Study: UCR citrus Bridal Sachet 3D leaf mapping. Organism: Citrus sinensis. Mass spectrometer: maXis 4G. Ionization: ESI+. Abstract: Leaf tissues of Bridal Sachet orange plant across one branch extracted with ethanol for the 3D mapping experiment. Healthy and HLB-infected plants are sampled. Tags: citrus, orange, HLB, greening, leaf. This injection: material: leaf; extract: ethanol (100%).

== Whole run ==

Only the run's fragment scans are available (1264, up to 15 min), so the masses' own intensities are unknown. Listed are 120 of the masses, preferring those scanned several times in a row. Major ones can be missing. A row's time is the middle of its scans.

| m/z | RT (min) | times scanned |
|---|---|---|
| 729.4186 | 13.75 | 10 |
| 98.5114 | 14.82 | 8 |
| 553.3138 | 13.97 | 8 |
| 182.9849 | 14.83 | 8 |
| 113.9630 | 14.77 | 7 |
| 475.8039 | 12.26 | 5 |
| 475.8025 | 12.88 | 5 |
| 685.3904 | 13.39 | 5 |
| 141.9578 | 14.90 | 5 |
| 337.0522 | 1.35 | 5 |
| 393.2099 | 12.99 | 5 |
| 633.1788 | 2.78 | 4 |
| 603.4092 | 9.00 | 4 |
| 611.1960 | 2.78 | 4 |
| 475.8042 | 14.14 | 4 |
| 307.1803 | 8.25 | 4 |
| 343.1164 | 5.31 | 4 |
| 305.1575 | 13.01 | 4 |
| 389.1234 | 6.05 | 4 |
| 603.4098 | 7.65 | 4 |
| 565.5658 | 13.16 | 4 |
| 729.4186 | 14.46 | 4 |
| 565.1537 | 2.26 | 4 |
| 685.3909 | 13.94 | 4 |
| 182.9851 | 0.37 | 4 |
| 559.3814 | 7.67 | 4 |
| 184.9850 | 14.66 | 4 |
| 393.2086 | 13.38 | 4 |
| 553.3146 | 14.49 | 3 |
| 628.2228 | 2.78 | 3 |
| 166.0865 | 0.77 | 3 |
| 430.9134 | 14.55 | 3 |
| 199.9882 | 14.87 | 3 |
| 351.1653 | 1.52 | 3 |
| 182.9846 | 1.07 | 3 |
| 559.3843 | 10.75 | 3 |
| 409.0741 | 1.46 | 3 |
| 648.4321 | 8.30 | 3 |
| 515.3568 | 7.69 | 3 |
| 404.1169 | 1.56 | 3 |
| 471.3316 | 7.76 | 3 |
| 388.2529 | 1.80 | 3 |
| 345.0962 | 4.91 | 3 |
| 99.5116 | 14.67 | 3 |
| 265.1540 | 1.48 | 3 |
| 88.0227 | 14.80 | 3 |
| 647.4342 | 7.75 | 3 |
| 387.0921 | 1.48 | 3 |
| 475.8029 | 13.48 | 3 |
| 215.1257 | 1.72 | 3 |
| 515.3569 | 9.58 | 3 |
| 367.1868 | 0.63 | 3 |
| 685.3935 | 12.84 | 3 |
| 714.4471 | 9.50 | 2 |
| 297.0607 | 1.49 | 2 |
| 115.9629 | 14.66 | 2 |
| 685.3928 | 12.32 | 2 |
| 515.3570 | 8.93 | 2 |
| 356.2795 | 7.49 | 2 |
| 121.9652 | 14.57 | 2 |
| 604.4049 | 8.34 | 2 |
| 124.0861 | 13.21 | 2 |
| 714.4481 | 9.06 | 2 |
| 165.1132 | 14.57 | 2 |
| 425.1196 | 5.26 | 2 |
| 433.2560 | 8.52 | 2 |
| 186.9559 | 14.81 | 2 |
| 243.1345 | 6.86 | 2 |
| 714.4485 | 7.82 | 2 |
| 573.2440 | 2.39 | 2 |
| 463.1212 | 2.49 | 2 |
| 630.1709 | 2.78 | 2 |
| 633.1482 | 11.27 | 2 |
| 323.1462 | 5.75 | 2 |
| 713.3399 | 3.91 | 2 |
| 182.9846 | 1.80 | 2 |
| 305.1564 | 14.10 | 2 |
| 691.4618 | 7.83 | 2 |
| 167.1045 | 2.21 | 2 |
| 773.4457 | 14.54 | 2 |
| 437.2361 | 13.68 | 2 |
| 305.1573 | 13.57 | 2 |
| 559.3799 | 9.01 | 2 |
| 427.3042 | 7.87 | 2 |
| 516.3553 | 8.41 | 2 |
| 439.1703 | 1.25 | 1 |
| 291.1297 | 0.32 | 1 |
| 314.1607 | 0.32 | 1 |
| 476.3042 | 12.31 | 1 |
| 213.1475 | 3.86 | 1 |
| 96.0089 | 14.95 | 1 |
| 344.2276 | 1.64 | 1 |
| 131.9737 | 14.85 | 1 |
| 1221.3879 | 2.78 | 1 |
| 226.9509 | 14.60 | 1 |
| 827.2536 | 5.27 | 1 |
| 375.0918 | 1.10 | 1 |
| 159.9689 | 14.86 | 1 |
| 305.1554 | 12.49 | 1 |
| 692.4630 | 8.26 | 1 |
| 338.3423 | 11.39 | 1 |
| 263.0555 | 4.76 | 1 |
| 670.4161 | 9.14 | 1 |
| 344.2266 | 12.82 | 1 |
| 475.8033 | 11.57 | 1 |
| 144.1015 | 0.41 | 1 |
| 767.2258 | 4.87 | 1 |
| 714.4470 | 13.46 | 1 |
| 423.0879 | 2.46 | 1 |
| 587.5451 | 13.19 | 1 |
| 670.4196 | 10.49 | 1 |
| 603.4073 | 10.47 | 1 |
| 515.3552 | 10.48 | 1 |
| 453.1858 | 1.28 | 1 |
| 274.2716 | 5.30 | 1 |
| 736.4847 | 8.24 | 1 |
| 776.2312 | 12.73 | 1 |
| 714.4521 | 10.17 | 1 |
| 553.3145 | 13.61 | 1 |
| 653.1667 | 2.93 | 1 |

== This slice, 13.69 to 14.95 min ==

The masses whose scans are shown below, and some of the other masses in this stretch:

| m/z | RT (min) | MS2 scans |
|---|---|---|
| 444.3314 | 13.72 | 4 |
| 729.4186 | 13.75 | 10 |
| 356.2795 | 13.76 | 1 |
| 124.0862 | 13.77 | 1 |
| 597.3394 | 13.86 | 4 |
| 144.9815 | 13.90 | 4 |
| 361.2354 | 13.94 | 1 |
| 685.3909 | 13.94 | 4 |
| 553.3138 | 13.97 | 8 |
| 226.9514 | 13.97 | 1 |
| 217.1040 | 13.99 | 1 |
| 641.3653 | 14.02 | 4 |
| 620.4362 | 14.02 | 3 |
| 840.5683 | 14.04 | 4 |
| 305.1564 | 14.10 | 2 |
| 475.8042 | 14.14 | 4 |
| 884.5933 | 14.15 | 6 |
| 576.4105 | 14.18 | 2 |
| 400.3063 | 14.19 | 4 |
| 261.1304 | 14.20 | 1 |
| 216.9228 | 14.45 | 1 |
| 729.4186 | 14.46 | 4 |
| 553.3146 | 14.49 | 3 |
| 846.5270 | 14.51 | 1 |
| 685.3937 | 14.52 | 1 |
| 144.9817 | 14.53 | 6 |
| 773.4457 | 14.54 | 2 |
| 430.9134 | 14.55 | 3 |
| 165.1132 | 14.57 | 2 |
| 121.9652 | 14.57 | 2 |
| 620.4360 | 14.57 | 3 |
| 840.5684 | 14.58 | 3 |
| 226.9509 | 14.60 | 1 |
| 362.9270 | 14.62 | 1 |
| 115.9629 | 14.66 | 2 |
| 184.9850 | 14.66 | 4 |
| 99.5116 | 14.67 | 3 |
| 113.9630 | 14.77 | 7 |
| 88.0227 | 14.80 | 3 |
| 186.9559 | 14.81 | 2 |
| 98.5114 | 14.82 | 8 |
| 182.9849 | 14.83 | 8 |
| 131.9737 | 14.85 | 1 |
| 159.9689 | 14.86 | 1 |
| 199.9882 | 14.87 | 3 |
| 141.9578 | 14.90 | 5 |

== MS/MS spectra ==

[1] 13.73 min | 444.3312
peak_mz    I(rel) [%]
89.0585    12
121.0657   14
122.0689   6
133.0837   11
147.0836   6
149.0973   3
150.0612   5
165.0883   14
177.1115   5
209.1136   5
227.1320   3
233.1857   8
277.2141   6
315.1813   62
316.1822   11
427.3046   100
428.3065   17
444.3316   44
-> [M+NH4]+ of C24H42O6, probably CC(C)(C)CC(C)(C)c1ccc(OCCOCCOCCOCCOCCO)cc1. Likely class: Benzene and substituted derivatives. This scan alone may not settle the call.
Peak assignments:
444.3316 C24H46NO6+ precursor
427.3046 C24H43O6+ loss of NH3
315.1813 C16H27O6+ (piece *c1ccc(OCCOCCOCCOCCOCCO)cc1)
121.0657 C8H9O+
Structure candidates for C24H42O6 [M+NH4]+, most likely first:
CC(C)(C)CC(C)(C)c1ccc(OCCOCCOCCOCCOCCO)cc1, p=72%
not listed, p=28%

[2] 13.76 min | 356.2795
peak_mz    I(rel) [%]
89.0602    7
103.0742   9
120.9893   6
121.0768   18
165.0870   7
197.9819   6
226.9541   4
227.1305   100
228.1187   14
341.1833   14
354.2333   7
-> Ion formula probably C20H38NO4+. Much of the strong signal is not assigned to this ion.

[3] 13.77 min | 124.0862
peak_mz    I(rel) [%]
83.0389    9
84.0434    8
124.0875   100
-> Ion formula C6H10N3+; adduct and structure open. This scan alone may not settle the call.

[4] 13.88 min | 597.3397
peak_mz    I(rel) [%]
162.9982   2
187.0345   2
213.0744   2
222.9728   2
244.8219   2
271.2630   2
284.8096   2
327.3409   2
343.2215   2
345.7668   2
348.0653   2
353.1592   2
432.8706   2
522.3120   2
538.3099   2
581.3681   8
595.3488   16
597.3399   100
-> Ion formula C30H54KO9+; adduct and structure open. Another ion of the same compound would help confirm this.

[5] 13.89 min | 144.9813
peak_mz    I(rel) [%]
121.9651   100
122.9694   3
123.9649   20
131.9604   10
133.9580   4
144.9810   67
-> Likely inorganic or metal-containing ion.

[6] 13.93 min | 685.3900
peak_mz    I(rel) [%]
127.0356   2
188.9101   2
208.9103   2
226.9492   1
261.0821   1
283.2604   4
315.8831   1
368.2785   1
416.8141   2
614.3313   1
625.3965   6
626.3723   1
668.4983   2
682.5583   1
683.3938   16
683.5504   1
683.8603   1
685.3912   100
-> Ion formula C34H62KO11+; adduct and structure open. Another ion of the same compound would help confirm this.

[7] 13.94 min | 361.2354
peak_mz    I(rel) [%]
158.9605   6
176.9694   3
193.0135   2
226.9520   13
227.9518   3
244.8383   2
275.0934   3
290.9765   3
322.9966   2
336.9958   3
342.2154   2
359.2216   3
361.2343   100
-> Ion formula probably C20H34NaO4+. This scan alone may not settle the call.

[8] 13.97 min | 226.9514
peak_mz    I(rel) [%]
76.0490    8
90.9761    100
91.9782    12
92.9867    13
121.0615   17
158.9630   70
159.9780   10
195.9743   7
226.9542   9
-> Likely salt cluster ion.

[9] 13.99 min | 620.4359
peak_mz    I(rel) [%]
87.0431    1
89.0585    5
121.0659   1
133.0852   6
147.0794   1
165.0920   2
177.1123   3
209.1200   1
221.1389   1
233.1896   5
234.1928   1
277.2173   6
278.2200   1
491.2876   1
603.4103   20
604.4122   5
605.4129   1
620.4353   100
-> Tentatively Igepal CA, CC(C)(C)CC(C)(C)c1ccc(OCCOCCOCCOCCOCCOCCOCCOCCOCCO)cc1 (C32H58O10, [M+NH4]+). Likely class: Benzene and substituted derivatives.
Peak assignments:
620.4353 C32H62NO10+ precursor
603.4103 C32H59O10+ loss of NH3
491.2876 C24H43O10+
277.2173 C18H29O2+
221.1389 C10H21O5+
147.0794 C10H11O+
133.0852 C6H13O3+
121.0659 C8H9O+
89.0585 C4H9O2+
87.0431 C4H7O2+
Structure candidates for C32H58O10 [M+NH4]+, most likely first:
Igepal CA, CC(C)(C)CC(C)(C)c1ccc(OCCOCCOCCOCCOCCOCCOCCOCCOCCO)cc1, p=60%
CCCCCCCCc1ccc(OCCOCCOCCOCCOCCOCCOCCOCCOCCO)cc1, p=13%
not listed, p=27%

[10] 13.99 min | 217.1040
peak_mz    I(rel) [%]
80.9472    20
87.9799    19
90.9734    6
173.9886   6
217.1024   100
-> Likely inorganic or metal-containing ion. This scan alone may not settle the call.

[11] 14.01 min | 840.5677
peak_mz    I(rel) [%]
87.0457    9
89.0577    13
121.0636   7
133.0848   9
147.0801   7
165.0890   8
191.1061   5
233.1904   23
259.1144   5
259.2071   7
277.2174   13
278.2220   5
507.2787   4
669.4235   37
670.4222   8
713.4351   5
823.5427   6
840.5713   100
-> Ion formula C42H82NO15+; adduct and structure open. This scan alone may not settle the call.
Peak assignments:
840.5713 C42H82NO15+ precursor
823.5427 C42H79O15+ loss of NH3
713.4351 C34H65O15+
507.2787 C24H43O11+
277.2174 C18H29O2+
259.2071 C18H27O+
259.1144 C12H19O6+
191.1061 C12H15O2+
147.0801 C10H11O+
133.0848 C6H13O3+
121.0636 C8H9O+

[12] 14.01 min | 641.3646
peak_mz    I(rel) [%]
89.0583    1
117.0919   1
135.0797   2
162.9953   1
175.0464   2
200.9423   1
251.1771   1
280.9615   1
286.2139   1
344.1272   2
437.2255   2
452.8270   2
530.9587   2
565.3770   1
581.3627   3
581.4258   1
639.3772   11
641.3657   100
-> Ion formula C32H58KO10+; adduct and structure open. Another ion of the same compound would help confirm this.

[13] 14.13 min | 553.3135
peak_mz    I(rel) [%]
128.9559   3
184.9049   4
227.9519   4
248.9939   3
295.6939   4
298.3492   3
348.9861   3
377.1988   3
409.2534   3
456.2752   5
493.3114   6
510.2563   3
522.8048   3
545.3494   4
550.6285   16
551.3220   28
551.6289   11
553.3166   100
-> Ion formula C28H50KO8+; adduct and structure open. Another ion of the same compound would help confirm this.

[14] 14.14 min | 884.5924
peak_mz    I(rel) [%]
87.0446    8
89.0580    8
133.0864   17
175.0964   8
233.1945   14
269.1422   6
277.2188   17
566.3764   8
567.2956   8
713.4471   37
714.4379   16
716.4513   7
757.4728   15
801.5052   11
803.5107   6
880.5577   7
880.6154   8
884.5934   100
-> By mass alone: 89.0580 C4H9O2+, 87.0446 C4H7O2+. No confident formula. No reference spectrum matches.

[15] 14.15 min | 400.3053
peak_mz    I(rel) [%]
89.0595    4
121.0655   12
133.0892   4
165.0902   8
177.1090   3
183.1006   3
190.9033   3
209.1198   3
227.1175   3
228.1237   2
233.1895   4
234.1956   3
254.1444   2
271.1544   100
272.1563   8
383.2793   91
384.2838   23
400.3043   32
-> Tentatively Triton X-45(n=4), CC(C)(C)CC(C)(C)c1ccc(OCCOCCOCCOCCO)cc1 (C22H38O5, [M+NH4]+). Likely class: Benzene and substituted derivatives.
Peak assignments:
400.3043 C22H42NO5+ precursor
383.2793 C22H39O5+ loss of NH3
271.1544 C14H23O5+
121.0655 C8H9O+
Structure candidates for C22H38O5 [M+NH4]+, most likely first:
Triton X-45(n=4), CC(C)(C)CC(C)(C)c1ccc(OCCOCCOCCOCCO)cc1, p=68%
CCCCCC(C)(C)c1ccc(OCCOCCOCCOCCO)cc1, p=3%
not listed, p=29%

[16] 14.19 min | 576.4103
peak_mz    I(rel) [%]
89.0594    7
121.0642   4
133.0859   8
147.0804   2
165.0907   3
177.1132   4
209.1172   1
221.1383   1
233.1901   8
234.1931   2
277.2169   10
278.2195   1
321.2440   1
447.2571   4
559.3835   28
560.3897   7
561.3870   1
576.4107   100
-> [M+NH4]+ of C30H54O9, probably Anapoe-X-114, CC(C)(C)CC(C)(C)c1ccc(OCCOCCOCCOCCOCCOCCOCCOCCO)cc1.
Peak assignments:
576.4107 C30H58NO9+ precursor
559.3835 C30H55O9+ loss of NH3
447.2571 C22H39O9+ (piece *c1ccc(OCCOCCOCCOCCOCCOCCOCCOCCO)cc1)
277.2169 C18H29O2+ (piece *CCOCCOc1ccc(C(C)(C)CC(C)(C)C)cc1)
221.1383 C10H21O5+ (piece *CCOCCOCCOCCOCCO)
209.1172 C12H17O3+
147.0804 C10H11O+
133.0859 C6H13O3+ (piece *CCOCCOCCO)
121.0642 C8H9O+
89.0594 C4H9O2+ (piece *CCOCCO)
Structure candidates for C30H54O9 [M+NH4]+, most likely first:
Anapoe-X-114, CC(C)(C)CC(C)(C)c1ccc(OCCOCCOCCOCCOCCOCCOCCOCCO)cc1, p=75%
CCCCCCCCc1ccc(OCCOCCOCCOCCOCCOCCOCCOCCO)cc1, p=4%
not listed, p=21%

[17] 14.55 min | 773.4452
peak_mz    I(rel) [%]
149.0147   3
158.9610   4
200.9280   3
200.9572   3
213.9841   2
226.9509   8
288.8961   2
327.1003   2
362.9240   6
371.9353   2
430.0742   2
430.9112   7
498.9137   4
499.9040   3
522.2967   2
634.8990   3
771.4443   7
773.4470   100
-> Ion formula probably C41H66NaO12+. This scan alone may not settle the call.

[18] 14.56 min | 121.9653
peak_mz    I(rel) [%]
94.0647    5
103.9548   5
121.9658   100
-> Likely inorganic or metal-containing ion. This scan alone may not settle the call.

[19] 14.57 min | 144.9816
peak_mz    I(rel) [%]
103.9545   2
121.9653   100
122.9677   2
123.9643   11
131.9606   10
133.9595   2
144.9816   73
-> Likely inorganic or metal-containing ion.

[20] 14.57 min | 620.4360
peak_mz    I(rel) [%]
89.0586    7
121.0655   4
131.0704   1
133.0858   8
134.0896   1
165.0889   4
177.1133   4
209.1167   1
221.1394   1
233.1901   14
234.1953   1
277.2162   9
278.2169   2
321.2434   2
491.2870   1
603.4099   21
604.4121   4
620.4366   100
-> Tentatively Igepal CA, CC(C)(C)CC(C)(C)c1ccc(OCCOCCOCCOCCOCCOCCOCCOCCOCCO)cc1 (C32H58O10, [M+NH4]+). Likely class: Benzene and substituted derivatives.
Peak assignments:
620.4366 C32H62NO10+ precursor
603.4099 C32H59O10+ loss of NH3
491.2870 C24H43O10+
277.2162 C18H29O2+
209.1167 C12H17O3+
133.0858 C6H13O3+
131.0704 C6H11O3+
121.0655 C8H9O+
89.0586 C4H9O2+
Structure candidates for C32H58O10 [M+NH4]+, most likely first:
Igepal CA, CC(C)(C)CC(C)(C)c1ccc(OCCOCCOCCOCCOCCOCCOCCOCCOCCO)cc1, p=59%
CCCCCCCCc1ccc(OCCOCCOCCOCCOCCOCCOCCOCCOCCO)cc1, p=13%
not listed, p=28%

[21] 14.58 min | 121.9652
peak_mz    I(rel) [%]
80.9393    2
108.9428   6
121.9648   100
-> Likely inorganic or metal-containing ion. This scan alone may not settle the call.

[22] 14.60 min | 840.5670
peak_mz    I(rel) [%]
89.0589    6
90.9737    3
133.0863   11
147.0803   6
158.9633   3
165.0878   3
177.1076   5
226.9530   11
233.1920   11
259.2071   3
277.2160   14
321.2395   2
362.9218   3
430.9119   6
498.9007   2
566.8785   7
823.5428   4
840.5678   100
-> Ion formula probably C42H82NO15+.

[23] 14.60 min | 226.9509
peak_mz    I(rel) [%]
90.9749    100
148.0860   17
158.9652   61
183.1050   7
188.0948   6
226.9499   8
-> Likely salt cluster ion. This scan alone may not settle the call.

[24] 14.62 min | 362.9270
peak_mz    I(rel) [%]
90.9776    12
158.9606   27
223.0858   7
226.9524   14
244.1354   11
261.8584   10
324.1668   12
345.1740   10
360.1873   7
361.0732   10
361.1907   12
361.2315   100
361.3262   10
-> Likely salt cluster ion. This scan alone may not settle the call.

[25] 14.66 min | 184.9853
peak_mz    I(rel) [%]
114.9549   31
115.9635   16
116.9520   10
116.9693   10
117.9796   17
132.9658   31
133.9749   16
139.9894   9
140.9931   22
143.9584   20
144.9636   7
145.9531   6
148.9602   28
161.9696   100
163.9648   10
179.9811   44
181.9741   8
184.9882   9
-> Likely inorganic or metal-containing ion.

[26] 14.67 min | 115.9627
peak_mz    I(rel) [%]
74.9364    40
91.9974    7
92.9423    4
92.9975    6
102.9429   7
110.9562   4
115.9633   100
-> Likely inorganic or metal-containing ion. This scan alone may not settle the call.

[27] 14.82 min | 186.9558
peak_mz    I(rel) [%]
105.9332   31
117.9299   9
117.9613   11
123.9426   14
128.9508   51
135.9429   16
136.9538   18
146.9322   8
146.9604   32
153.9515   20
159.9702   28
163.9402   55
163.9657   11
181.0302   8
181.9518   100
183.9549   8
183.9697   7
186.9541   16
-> Likely inorganic or metal-containing ion.

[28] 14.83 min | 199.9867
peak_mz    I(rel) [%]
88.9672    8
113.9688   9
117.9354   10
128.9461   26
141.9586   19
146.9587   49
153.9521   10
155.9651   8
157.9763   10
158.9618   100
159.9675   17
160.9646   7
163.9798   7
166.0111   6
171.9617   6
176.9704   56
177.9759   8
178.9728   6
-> Likely inorganic or metal-containing ion.

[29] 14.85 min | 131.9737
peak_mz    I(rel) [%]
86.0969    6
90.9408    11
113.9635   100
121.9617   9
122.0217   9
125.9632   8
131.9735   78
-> Likely inorganic or metal-containing ion.

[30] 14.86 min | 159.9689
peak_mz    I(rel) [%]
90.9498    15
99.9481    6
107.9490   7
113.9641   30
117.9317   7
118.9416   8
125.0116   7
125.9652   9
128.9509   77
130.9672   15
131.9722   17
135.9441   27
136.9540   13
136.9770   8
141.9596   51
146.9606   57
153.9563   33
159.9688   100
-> Likely inorganic or metal-containing ion.

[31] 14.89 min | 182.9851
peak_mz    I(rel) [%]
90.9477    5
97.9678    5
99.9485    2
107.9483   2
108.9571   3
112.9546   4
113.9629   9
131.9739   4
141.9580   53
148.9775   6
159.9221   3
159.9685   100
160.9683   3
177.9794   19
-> Likely inorganic or metal-containing ion.

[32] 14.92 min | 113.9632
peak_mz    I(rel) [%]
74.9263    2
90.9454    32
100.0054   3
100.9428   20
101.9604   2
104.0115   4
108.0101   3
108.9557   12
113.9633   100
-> Reads as iron adduct ion (FeC2H4NO+).

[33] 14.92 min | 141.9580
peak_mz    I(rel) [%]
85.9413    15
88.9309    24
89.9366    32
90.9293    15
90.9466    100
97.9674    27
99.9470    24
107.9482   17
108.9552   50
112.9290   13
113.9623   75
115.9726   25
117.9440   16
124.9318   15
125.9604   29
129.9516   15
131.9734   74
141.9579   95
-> Likely inorganic or metal-containing ion. This scan alone may not settle the call.

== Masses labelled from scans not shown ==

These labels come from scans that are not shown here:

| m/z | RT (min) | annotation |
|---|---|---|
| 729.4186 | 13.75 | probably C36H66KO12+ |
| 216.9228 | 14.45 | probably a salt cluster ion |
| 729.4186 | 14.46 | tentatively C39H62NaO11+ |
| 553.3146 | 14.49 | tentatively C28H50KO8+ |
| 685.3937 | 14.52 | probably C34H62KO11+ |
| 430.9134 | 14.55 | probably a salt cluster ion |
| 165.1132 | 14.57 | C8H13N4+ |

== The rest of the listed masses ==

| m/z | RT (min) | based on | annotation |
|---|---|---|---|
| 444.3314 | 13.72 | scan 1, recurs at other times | likely CC(C)(C)CC(C)(C)c1ccc(OCCOCCOCCOCCOCCO)cc1, C24H42O6 [M+NH4]+, usually a lab contaminant (perhaps background, or a peak's tail) |
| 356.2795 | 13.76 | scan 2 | tentatively C20H38NO4+ (the spectrum may be mixed) |
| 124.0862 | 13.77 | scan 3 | probably C6H10N3+ |
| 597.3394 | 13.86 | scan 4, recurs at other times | probably C30H54KO9+ (perhaps background, or a peak's tail) |
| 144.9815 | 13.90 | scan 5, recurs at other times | probably an inorganic or metal-containing ion (perhaps background, or a peak's tail) |
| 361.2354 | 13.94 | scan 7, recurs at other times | tentatively C20H34NaO4+ (perhaps background, or a peak's tail) |
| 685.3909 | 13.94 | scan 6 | probably C34H62KO11+ |
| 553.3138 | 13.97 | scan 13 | probably C28H50KO8+ |
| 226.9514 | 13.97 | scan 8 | probably a salt cluster ion |
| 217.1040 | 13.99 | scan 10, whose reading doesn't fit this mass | unknown |
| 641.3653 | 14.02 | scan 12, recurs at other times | probably C32H58KO10+ (perhaps background, or a peak's tail) |
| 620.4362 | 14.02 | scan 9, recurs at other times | tentatively Igepal CA, C32H58O10 [M+NH4]+, usually a lab contaminant (perhaps background, or a peak's tail) |
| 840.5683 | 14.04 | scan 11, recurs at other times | probably C42H82NO15+ (perhaps background, or a peak's tail) |
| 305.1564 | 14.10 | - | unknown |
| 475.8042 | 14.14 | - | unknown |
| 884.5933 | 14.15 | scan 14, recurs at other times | unknown (perhaps background, or a peak's tail) |
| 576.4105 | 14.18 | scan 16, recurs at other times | likely Anapoe-X-114, C30H54O9 [M+NH4]+, usually a lab contaminant (perhaps background, or a peak's tail) |
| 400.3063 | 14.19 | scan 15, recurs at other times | tentatively Triton X-45(n=4), C22H38O5 [M+NH4]+, usually a lab contaminant (perhaps background, or a peak's tail) |
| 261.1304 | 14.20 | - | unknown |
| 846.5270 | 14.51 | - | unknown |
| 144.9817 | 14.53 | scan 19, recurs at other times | probably an inorganic or metal-containing ion (perhaps background, or a peak's tail) |
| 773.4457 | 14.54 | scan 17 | tentatively C41H66NaO12+ |
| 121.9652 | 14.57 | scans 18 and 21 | probably an inorganic or metal-containing ion |
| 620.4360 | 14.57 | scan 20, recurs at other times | tentatively Igepal CA, C32H58O10 [M+NH4]+, usually a lab contaminant (perhaps background, or a peak's tail) |
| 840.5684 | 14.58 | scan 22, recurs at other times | tentatively C42H82NO15+ (perhaps background, or a peak's tail) |
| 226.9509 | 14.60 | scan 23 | probably a salt cluster ion |
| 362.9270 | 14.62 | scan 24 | probably a salt cluster ion |
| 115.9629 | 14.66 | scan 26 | probably an inorganic or metal-containing ion |
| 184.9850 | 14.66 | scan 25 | probably an inorganic or metal-containing ion |
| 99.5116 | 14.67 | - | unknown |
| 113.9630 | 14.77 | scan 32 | probably an iron adduct ion |
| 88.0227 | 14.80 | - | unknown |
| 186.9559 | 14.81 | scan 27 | probably an inorganic or metal-containing ion |
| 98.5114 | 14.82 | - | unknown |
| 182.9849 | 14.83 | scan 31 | probably an inorganic or metal-containing ion |
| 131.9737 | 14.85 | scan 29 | probably an inorganic or metal-containing ion |
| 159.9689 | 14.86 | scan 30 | probably an inorganic or metal-containing ion |
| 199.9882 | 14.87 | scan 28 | probably an inorganic or metal-containing ion |
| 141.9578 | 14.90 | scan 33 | probably an inorganic or metal-containing ion |